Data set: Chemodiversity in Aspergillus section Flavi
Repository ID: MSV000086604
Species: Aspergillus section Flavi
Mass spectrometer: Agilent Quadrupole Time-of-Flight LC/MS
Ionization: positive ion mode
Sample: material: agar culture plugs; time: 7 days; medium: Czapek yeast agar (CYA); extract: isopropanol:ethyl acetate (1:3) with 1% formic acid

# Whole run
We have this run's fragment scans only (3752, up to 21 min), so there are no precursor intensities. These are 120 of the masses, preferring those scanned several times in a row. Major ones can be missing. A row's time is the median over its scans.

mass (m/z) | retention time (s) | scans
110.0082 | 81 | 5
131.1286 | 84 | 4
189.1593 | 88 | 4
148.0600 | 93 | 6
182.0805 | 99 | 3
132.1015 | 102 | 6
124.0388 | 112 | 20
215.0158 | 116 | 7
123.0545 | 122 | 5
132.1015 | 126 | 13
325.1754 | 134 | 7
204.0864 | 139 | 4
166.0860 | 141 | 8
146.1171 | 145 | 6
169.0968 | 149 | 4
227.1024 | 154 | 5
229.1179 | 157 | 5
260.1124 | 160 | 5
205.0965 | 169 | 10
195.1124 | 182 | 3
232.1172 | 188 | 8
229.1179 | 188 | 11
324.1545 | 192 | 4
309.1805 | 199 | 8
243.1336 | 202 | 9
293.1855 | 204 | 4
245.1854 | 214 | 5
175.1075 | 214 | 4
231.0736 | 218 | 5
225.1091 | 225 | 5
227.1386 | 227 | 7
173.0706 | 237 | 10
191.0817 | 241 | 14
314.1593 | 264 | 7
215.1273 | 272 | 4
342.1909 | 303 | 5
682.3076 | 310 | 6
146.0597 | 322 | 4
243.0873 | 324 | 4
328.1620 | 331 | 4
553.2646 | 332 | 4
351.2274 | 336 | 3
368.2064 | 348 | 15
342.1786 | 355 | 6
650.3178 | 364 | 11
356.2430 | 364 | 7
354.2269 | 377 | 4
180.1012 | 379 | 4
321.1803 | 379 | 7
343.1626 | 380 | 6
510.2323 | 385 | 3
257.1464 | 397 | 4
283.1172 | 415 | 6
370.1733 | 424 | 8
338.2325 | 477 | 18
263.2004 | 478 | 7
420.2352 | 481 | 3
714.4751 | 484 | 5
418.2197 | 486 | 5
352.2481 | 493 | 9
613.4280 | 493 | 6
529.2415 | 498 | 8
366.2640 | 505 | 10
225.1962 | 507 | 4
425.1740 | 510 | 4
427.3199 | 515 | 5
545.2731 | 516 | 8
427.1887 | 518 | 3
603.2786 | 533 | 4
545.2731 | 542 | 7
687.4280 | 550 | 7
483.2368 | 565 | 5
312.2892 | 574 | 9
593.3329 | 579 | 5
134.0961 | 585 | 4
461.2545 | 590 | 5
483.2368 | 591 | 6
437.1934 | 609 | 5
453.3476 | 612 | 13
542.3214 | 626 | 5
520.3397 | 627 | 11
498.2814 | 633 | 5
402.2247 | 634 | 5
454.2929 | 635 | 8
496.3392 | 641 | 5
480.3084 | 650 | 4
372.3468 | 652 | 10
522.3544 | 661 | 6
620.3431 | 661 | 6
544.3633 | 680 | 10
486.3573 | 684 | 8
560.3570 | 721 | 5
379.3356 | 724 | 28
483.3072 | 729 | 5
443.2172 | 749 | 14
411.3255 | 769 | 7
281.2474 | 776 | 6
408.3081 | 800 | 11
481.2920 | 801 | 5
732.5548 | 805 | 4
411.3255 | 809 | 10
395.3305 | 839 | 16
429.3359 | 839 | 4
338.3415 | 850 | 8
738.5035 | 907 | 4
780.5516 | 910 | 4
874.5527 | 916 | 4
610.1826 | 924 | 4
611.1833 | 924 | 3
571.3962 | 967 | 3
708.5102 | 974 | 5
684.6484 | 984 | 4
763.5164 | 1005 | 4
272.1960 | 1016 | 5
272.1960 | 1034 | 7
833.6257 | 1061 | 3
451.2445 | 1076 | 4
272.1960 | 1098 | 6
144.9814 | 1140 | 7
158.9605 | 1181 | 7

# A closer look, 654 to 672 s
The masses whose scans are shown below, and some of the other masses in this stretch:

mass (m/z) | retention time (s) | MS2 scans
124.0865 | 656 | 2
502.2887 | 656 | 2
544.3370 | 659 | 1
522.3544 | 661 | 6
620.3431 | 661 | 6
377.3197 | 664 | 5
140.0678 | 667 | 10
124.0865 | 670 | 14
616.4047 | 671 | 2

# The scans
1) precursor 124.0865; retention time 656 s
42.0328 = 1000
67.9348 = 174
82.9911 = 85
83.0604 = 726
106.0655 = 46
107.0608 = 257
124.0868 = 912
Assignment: Ion formula C6H10N3+; adduct and structure open.
Peaks: 124.0868 C6H10N3+ (precursor) | 107.0608 C6H7N2+ (NH3 lost) | 83.0604 C4H7N2+ (C2H3N lost) | 42.0328 C2H4N+ (C4H6N2 lost)

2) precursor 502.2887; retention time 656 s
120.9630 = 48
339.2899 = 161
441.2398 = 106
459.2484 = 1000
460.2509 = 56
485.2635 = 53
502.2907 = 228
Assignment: A weak lead: LPE 18:1, C23H46NO7P, [M+Na]+. A better scan would help confirm this.
Peaks: 502.2907 C23H46NNaO7P+ (precursor) | 485.2635 C23H43NaO7P+ (NH3 lost) | 459.2484 C21H41NaO7P+ (C2H5N lost) | 339.2899 C21H39O3+ (C2H7NNaO4P lost)

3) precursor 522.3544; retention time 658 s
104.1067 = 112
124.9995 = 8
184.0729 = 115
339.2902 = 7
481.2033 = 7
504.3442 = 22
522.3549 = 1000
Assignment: Level 3: LPC 18:1 | C26H52NO7P | [M+H]+.
Peaks: 522.3549 C26H53NO7P+ (precursor) | 504.3442 C26H51NO6P+ (H2O lost) | 339.2902 C21H39O3+ (C5H14NO4P lost) | 184.0729 C5H15NO4P+ | 124.9995 C2H6O4P+ | 104.1067 C5H14NO+

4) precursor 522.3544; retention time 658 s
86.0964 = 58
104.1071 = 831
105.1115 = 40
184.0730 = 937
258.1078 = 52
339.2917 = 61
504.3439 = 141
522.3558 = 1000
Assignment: Level 3: LPC 18:1 | C26H52NO7P | [M+H]+. Double-bond position and branching are not determined.
Peaks: 522.3558 C26H53NO7P+ (precursor) | 504.3439 C26H51NO6P+ (H2O lost) | 184.0730 C5H15NO4P+ | 104.1071 C5H14NO+ | 86.0964 C5H12N+

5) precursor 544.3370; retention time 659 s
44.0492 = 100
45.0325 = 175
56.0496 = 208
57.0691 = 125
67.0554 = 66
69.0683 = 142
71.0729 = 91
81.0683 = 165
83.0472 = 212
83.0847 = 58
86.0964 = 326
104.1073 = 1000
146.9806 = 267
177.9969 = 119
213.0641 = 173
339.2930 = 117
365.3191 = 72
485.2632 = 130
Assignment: Elutes with scan 3, and together they fit one molecule, C26H52NO7P, as [M+H]+ there and [M+Na]+ here. [M+Na]+ of LPC 18:1, C26H52NO7P.
Peaks: 485.2632 C23H43NaO7P+ (C3H9N lost) | 339.2930 C24H37N+• | 213.0641 C8H15NaO3P+ | 146.9806 C2H5NaO4P+ | 104.1073 C5H14NO+ | 86.0964 C5H12N+ | 83.0847 C6H11+ | 83.0472 C3H8NaO+ | 57.0691 C4H9+ | 56.0496 C3H6N+ | 45.0325 C2H5O+ | 44.0492 C2H6N+

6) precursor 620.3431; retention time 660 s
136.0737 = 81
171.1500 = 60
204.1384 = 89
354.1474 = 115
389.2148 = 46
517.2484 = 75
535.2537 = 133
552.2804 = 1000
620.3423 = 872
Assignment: Best ion formula, uncertain: C34H46N5O6+. A better scan would help confirm this.
Peaks: 620.3423 C34H46N5O6+ (precursor) | 552.2804 C29H38N5O6+ (C5H8 lost) | 535.2537 C29H35N4O6+ (C5H11N lost) | 354.1474 C24H20NO2+ | 204.1384 C13H18NO+

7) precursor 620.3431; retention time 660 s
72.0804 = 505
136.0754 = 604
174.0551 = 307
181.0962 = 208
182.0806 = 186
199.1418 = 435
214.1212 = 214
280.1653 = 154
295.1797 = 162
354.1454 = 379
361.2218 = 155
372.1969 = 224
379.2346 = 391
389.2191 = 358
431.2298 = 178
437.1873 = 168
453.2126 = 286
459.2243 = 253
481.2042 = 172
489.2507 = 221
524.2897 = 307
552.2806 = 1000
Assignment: Best ion formula, uncertain: C34H46N5O6+.
Peaks: 552.2806 C29H38N5O6+ (C5H8 lost) | 524.2897 C33H38N3O3+ | 481.2042 C25H29N4O6+ (C9H17N lost) | 453.2126 C24H29N4O5+ (C10H17NO lost) | 372.1969 C25H26NO2+ | 361.2218 C19H29N4O3+ | 295.1797 C19H23N2O+ | 280.1653 C14H22N3O3+ | 214.1212 C14H16NO+ | 182.0806 C9H12NO3+ | 181.0962 C9H13N2O2+ | 174.0551 C10H8NO2+ | 136.0754 C8H10NO+ | 72.0804 C4H10N+

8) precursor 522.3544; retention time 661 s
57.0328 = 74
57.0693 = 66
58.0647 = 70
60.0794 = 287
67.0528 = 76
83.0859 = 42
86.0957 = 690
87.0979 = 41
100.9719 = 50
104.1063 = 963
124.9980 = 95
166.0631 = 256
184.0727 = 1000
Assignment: Fragments are those of a lysophosphatidylcholine. Mass fits LPC 18:1, C26H52NO7P, as [M+H]+.
Peaks: 184.0727 C5H15NO4P+ | 166.0631 C5H13NO3P+ | 104.1063 C5H14NO+ | 86.0957 C5H12N+ | 83.0859 C6H11+ | 58.0647 C3H8N+ | 57.0693 C4H9+ | 57.0328 C3H5O+

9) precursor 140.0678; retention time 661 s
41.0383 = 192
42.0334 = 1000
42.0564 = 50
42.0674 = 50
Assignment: C5H11NNaO2+; most likely C5H11NO2 as [M+Na]+. No structure assigned. A better scan would help confirm this.
Candidates for C5H11NO2 [M+Na]+, with the chance of each: Amyl nitrite, CC(C)CCON=O: 0.24 | Isovaline, CCC(C)(N)C(=O)O: 0.06 | 4-aminopentanoic acid, CC(N)CCC(=O)O: 0.03 | not listed: 0.67
Peaks: 42.0334 C2H4N+ (C3H7NaO2 lost) | 41.0383 C3H5+ (C2H6NNaO2 lost)

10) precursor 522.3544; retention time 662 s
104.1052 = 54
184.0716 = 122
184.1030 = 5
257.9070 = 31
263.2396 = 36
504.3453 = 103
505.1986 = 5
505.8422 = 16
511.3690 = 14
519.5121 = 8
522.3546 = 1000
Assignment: LPC 18:1, C26H52NO7P, [M+H]+; lysophosphatidylcholine by its class-specific fragments. The chain is known only by its carbons and double bonds.
Peaks: 522.3546 C26H53NO7P+ (precursor) | 504.3453 C26H51NO6P+ (H2O lost)

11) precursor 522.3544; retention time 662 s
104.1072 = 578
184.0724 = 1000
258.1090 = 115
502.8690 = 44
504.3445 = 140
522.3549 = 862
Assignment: [M+H]+ of LPC 18:1, C26H52NO7P (rule-based lipid annotation). Double-bond position and branching are not determined.
Peaks: 522.3549 C26H53NO7P+ (precursor) | 504.3445 C26H51NO6P+ (H2O lost) | 258.1090 C8H21NO6P+ | 184.0724 C5H15NO4P+ | 104.1072 C5H14NO+

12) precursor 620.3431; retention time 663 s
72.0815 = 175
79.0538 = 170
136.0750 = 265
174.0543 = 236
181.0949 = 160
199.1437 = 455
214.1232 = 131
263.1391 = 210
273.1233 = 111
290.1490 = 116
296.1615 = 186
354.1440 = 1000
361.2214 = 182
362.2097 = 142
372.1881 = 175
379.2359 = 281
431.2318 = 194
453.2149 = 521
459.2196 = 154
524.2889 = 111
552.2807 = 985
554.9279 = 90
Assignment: Best ion formula, uncertain: C34H46N5O6+. Class: Carboxylic acids and derivatives.
Peaks: 552.2807 C29H38N5O6+ (C5H8 lost) | 524.2889 C33H38N3O3+ | 459.2196 C32H29NO2+• | 453.2149 C26H31NO6+• | 431.2318 C27H31N2O3+ (C7H15N3O3 lost) | 379.2359 C24H31N2O2+ | 372.1881 C15H26N5O6+ | 362.2097 C24H28NO2+ | 361.2214 C19H29N4O3+ | 354.1440 C19H20N3O4+ | 290.1490 C15H20N3O3+ | 273.1233 C15H17N2O3+ | 263.1391 C14H19N2O3+ | 214.1232 C14H16NO+ | 199.1437 C10H19N2O2+ | 174.0543 C10H8NO2+ | 136.0750 C8H10NO+ | 79.0538 C6H7+ | 72.0815 C4H10N+

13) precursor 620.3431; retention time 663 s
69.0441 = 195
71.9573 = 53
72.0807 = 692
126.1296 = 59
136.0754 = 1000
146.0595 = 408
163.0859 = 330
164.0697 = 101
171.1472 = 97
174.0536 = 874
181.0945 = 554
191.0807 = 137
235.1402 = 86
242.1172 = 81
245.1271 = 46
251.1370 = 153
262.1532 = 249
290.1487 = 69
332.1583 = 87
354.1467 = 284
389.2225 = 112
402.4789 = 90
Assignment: Best ion formula, uncertain: C34H46N5O6+.
Peaks: 389.2225 C25H29N2O2+ | 354.1467 C24H20NO2+ | 332.1583 C17H22N3O4+ | 290.1487 C15H20N3O3+ | 262.1532 C14H20N3O2+ | 245.1271 C14H17N2O2+ | 242.1172 C15H16NO2+ | 235.1402 C8H19N4O4+ | 191.0807 C10H11N2O2+ | 174.0536 C10H8NO2+ | 164.0697 C9H10NO2+ | 163.0859 C9H11N2O+ | 146.0595 C9H8NO+ | 136.0754 C8H10NO+ | 72.0807 C4H10N+ | 69.0441 C3H5N2+

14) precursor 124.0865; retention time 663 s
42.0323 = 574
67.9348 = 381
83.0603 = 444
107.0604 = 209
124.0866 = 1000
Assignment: Ion formula C6H10N3+; adduct and structure open.

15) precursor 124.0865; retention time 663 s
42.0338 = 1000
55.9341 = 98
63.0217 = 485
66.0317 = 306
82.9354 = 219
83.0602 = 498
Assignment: Ion formula C6H10N3+; adduct and structure open. A better scan would help confirm this.
Peaks: 83.0602 C4H7N2+ (C2H3N lost) | 42.0338 C2H4N+ (C4H6N2 lost)

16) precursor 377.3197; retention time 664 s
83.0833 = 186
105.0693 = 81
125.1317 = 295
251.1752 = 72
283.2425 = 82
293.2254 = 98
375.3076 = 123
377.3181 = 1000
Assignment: Best ion formula, uncertain: C28H41+.
Peaks: 377.3181 C28H41+ (precursor) | 293.2254 C22H29+ (C6H12 lost) | 283.2425 C21H31+ (C7H10 lost) | 125.1317 C9H17+ | 105.0693 C8H9+

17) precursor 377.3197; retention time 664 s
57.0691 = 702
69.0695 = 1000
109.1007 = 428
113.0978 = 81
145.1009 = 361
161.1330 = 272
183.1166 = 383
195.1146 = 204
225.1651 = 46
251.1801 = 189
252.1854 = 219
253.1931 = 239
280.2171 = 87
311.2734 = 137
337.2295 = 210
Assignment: Best ion formula, uncertain: C28H41+.
Peaks: 311.2734 C23H35+ (C5H6 lost) | 253.1931 C19H25+ (C9H16 lost) | 252.1854 C19H24+• | 251.1801 C19H23+ (C9H18 lost) | 183.1166 C14H15+ (C14H26 lost) | 161.1330 C12H17+ | 145.1009 C11H13+ | 109.1007 C8H13+ | 69.0695 C5H9+ | 57.0691 C4H9+

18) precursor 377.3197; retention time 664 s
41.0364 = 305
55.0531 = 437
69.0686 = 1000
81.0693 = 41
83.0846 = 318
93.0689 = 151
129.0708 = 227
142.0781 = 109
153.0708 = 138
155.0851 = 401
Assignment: Best ion formula, uncertain: C28H41+. A better scan would help confirm this.

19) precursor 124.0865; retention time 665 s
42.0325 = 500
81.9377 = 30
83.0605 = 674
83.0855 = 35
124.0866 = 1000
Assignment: Ion formula C6H10N3+; adduct and structure open. A better scan would help confirm this.
Peaks: 124.0866 C6H10N3+ (precursor) | 83.0605 C4H7N2+ (C2H3N lost)

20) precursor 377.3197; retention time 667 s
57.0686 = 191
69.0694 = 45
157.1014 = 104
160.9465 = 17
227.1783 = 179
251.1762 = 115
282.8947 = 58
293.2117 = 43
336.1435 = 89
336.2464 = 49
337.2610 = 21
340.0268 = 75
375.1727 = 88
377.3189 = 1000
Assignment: Best ion formula, uncertain: C28H41+. A better scan would help confirm this.

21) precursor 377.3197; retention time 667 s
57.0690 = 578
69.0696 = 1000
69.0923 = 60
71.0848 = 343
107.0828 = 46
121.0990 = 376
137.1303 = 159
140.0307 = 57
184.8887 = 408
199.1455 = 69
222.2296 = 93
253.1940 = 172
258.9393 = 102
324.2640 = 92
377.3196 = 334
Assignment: Best ion formula, uncertain: C28H41+. A better scan would help confirm this.
Candidates for C28H44O2 [M+H-2H2O]+, with the chance of each: 5,6-Epoxyergosterol, CC(C)C(C)C=CC(C)C1CCC2C3=CC4OC45CC(O)CCC5(C)C3CCC21C: 0.19 | CC(C)C(C)C1OC1C(C)C1CCC2C3=CC=C4CC(O)CCC4(C)C3CCC21C: 0.06 | not listed: 0.75
Peaks: 377.3196 C28H41+ (precursor) | 253.1940 C19H25+ (C9H16 lost) | 71.0848 C5H11+ | 69.0696 C5H9+ | 57.0690 C4H9+

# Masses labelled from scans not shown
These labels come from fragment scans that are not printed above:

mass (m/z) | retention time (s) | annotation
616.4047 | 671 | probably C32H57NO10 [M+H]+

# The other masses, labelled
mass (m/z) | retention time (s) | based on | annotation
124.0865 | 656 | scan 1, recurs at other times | C6H10N3+ (perhaps background, or a peak's tail)
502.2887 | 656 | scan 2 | tentatively LPE 18:1, C23H46NO7P [M+Na]+
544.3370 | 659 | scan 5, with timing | probably [M+Na]+ of the molecule that gives 522.3544 (LPC 18:1)
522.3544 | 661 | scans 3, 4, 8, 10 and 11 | LPC 18:1, C26H52NO7P [M+H]+
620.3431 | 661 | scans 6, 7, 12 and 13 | tentatively C34H46N5O6+
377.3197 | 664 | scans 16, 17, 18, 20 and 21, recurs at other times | tentatively C28H41+ (perhaps background, or a peak's tail)
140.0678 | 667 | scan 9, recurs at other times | probably C5H11NO2 [M+Na]+ (perhaps background, or a peak's tail)
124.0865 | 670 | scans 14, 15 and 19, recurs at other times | probably C6H10N3+ (perhaps background, or a peak's tail)

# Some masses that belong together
- At 661 s, 2 masses probably come from one molecule, LPC 18:1 (C26H52NO7P): 522.3544 [M+H]+ and 544.3370 [M+Na]+.